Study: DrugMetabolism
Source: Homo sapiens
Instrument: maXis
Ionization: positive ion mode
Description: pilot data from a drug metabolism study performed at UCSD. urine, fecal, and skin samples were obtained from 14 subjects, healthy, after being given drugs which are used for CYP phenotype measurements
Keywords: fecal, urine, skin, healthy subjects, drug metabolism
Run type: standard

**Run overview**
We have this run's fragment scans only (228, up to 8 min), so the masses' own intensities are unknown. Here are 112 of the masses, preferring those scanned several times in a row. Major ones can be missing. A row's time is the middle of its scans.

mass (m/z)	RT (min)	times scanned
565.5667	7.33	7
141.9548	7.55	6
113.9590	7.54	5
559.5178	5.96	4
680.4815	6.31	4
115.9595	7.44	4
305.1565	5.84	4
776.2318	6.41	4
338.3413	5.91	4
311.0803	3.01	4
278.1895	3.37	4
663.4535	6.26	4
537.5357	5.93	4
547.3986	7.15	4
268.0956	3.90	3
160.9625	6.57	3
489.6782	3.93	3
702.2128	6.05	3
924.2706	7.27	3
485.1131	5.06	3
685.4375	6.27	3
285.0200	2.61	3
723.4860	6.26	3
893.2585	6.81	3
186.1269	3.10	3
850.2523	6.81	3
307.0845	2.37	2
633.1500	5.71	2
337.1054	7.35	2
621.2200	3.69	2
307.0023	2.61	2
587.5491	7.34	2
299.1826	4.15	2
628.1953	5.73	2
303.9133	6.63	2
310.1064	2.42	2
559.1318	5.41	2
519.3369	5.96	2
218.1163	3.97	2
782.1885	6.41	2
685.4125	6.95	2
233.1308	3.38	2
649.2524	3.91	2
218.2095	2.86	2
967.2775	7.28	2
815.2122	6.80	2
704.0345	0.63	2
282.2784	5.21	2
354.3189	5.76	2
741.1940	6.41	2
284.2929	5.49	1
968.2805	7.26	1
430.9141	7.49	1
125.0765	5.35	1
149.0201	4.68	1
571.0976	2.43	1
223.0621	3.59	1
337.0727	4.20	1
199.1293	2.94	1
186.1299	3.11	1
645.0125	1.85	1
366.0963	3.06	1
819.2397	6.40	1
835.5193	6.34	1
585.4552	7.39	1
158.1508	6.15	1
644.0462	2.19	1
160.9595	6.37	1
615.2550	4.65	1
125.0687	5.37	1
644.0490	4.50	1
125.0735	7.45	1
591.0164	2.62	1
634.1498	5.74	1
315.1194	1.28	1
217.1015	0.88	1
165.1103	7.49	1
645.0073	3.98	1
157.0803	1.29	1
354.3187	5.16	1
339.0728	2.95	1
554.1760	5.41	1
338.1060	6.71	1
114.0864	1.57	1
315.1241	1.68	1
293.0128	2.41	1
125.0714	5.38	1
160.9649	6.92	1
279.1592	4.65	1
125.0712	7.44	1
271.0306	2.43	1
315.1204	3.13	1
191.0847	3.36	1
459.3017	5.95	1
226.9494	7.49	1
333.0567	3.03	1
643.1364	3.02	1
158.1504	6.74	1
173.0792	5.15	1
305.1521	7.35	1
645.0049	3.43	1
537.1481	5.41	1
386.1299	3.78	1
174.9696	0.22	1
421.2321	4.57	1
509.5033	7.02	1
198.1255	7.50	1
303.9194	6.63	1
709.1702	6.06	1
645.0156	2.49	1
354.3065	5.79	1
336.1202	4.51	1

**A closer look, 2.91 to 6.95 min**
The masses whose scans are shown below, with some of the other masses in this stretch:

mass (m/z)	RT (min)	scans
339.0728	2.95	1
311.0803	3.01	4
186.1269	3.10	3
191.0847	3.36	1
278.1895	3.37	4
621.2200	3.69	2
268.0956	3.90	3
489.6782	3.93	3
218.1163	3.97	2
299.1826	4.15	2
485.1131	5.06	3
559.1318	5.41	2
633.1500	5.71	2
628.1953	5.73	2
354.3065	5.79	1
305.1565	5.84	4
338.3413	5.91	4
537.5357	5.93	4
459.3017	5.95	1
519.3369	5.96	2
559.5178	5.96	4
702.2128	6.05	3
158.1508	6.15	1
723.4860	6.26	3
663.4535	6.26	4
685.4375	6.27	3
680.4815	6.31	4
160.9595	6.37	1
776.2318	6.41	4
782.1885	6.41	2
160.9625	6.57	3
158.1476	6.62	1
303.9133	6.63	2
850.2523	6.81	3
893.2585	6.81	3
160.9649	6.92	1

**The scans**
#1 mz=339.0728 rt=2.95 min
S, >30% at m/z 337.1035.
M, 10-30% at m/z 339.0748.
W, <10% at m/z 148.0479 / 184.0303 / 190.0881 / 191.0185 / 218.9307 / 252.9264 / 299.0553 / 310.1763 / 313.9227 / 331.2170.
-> Ion formula probably C13H15N4O5S+. A better scan would help confirm this. Some main peaks are unassigned, so the spectrum may be mixed.

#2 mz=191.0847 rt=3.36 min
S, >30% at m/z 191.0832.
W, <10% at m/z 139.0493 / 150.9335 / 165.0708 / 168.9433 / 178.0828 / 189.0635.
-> Ion formula probably C15H11+. Possibly formed in the source.

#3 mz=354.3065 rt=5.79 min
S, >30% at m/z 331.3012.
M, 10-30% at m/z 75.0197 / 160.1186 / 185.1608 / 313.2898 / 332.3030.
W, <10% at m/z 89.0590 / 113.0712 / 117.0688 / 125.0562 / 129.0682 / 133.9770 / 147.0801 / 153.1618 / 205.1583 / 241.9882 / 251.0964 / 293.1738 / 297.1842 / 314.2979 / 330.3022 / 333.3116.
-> No formula scored well. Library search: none.

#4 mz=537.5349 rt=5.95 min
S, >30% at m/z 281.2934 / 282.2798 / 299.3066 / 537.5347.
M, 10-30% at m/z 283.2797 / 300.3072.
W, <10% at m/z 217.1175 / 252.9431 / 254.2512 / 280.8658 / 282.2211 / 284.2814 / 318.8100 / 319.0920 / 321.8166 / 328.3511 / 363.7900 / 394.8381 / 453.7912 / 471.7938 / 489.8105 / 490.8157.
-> Tentatively N-[2-(hexadecanoylamino)ethyl]hexadecanamide, CCCCCCCCCCCCCCCC(=O)NCCNC(=O)CCCCCCCCCCCCCCC or a related isomer (C34H68N2O2, [M+H]+). Likely class: Fatty Acyls. A better scan would help confirm this.
Annotated peaks:
537.5347: precursor
299.3066: C18H39N2O+
282.2798: C18H36NO+
281.2934: C18H37N2+

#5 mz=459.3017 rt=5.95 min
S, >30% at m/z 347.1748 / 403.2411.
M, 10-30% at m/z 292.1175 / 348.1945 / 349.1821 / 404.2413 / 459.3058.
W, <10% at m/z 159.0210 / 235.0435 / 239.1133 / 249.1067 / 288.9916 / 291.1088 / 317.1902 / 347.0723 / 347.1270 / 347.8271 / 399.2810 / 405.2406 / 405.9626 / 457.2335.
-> Ion formula probably C30H39N2O2+. A better scan would help confirm this.
Annotated peaks:
399.2810: C28H35N2+ (C2H4O2 lost)
348.1945: C23H26NO2+
347.1748: C22H23N2O2+
317.1902: C23H25O+
291.1088: C18H15N2O2+

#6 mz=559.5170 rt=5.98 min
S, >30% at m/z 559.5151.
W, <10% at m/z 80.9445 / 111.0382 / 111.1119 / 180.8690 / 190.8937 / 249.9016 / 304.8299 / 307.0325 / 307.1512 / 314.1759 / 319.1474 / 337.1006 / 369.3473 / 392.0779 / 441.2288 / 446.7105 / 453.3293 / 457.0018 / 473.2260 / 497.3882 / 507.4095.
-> Elutes with scan 4, and the two masses fit one molecule, C34H68N2O2, as [M+H]+ there and [M+Na]+ here. The ion is then C34H68N2NaO2+.

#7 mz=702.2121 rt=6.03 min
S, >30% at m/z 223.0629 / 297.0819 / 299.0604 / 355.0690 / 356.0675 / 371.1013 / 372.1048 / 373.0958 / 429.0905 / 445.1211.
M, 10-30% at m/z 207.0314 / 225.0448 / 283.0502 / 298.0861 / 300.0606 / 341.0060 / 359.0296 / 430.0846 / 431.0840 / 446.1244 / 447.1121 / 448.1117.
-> Reads as siloxane background ion.

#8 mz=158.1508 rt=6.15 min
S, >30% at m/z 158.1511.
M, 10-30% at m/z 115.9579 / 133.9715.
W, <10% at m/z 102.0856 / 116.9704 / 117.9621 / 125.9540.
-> Reads as inorganic or metal-containing ion. A better scan would help confirm this.

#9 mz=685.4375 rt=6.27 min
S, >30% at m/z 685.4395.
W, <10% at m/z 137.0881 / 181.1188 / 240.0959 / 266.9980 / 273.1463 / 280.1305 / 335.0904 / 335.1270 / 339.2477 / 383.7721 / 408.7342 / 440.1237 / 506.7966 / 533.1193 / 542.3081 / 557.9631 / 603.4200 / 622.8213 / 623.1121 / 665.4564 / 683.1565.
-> Ion formula C42H63NaO4P+; adduct and structure open. This ion alone may not settle the call.

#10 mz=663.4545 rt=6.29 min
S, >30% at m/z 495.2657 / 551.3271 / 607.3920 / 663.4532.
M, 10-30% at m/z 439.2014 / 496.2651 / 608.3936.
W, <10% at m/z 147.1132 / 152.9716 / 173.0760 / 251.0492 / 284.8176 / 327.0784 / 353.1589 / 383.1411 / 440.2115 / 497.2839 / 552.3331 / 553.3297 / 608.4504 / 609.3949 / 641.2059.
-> C42H63O4P, seen as [M+H]+. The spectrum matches Tris(2,4-di-tert-butylphenyl)phosphate, CC(C)(C)c1ccc(OP(=O)(Oc2ccc(C(C)(C)C)cc2C(C)(C)C)Oc2ccc(C(C)(C)C)cc2C(C)(C)C)c(C(C)(C)C)c1 (MSI level 2). Class: Organic acids and derivatives / Organic phosphoric acids and derivatives.
Annotated peaks:
663.4532: precursor
607.3920: C38H56O4P+ (C4H8 lost)
551.3271: C34H48O4P+
495.2657: C30H40O4P+
439.2014: C26H32O4P+
383.1411: C22H24O4P+

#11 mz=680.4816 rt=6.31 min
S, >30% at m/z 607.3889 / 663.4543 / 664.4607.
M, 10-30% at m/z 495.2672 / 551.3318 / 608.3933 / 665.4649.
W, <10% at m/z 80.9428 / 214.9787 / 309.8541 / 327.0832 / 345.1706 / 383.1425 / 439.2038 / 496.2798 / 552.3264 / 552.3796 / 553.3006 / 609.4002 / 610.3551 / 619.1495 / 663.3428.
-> Elutes with scan 10, and together they fit one molecule, C42H63O4P, as [M+H]+ there and [M+NH4]+ here. Tentatively Tris(2,4-di-tert-butylphenyl)phosphate, CC(C)(C)c1ccc(OP(=O)(Oc2ccc(C(C)(C)C)cc2C(C)(C)C)Oc2ccc(C(C)(C)C)cc2C(C)(C)C)c(C(C)(C)C)c1 (C42H63O4P, [M+NH4]+).
Structure candidates for C42H63O4P [M+NH4]+, most likely first:
Tris(2,4-di-tert-butylphenyl)phosphate, CC(C)(C)c1ccc(OP(=O)(Oc2ccc(C(C)(C)C)cc2C(C)(C)C)Oc2ccc(C(C)(C)C)cc2C(C)(C)C)c(C(C)(C)C)c1: 63%
not listed: 37%
Annotated peaks:
663.4543: C42H64O4P+ (NH3 lost)
607.3889: C38H56O4P+ (C4H11N lost)
552.3264: C33H47NO4P+
551.3318: C34H48O4P+
495.2672: C30H40O4P+
439.2038: C26H32O4P+
383.1425: C22H24O4P+

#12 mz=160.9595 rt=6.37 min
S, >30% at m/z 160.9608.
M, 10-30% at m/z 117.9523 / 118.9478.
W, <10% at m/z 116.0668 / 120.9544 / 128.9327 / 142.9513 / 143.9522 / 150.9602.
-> Reads as inorganic or metal-containing ion. A better scan would help confirm this.

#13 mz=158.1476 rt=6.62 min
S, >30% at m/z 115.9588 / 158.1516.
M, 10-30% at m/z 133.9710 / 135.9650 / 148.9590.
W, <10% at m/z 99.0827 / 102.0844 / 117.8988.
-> Reads as inorganic or metal-containing ion.

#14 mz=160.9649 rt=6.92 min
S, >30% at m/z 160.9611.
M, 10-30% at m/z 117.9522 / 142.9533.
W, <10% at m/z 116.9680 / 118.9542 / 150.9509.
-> Reads as inorganic or metal-containing ion.

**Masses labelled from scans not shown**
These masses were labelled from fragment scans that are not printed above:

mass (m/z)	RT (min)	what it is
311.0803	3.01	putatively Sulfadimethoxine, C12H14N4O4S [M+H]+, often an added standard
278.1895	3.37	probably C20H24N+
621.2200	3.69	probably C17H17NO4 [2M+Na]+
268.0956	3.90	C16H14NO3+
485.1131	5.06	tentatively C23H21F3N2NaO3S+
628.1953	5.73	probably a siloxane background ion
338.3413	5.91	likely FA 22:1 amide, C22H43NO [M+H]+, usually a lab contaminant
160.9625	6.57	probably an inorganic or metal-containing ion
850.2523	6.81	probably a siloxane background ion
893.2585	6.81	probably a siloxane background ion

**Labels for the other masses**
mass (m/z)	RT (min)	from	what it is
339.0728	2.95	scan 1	tentatively C13H15N4O5S+ (the spectrum may be mixed)
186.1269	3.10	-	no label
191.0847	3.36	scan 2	tentatively C15H11+
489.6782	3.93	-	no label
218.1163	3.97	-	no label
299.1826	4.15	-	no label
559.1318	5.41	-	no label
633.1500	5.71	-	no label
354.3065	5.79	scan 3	no label
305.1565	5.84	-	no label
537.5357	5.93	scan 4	tentatively N-[2-(hexadecanoylamino)ethyl]hexadecanamide or an isomer, C34H68N2O2 [M+H]+, usually a lab contaminant
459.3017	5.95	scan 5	tentatively C30H39N2O2+
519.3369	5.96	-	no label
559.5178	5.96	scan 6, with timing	probably [M+Na]+ of the molecule that gives 537.5357 (tentatively N-[2-(hexadecanoylamino)ethyl]hexadecanamide or an isomer), usually a lab contaminant
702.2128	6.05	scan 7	probably a siloxane background ion
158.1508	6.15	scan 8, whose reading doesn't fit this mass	no label
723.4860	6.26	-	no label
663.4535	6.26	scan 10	putatively Tris(2,4-di-tert-butylphenyl)phosphate, C42H63O4P [M+H]+, usually a lab contaminant
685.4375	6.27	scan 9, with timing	probably [M+Na]+ of the molecule that gives 663.4535 (putatively Tris(2,4-di-tert-butylphenyl)phosphate), usually a lab contaminant
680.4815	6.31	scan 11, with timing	probably [M+NH4]+ of the molecule that gives 663.4535 (putatively Tris(2,4-di-tert-butylphenyl)phosphate), usually a lab contaminant
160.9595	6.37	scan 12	probably an inorganic or metal-containing ion
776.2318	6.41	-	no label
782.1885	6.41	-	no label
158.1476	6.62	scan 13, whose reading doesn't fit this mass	no label
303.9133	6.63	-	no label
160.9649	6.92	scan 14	probably an inorganic or metal-containing ion

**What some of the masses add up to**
- At 5.93 min, 2 masses probably come from one molecule, tentatively N-[2-(hexadecanoylamino)ethyl]hexadecanamide or an isomer (C34H68N2O2), usually a lab contaminant: 537.5357 [M+H]+ and 559.5178 [M+Na]+.
- At 6.26 min, 3 masses probably come from one molecule, putatively Tris(2,4-di-tert-butylphenyl)phosphate (C42H63O4P), usually a lab contaminant: 663.4535 [M+H]+, 685.4375 [M+Na]+ and 680.4815 [M+NH4]+.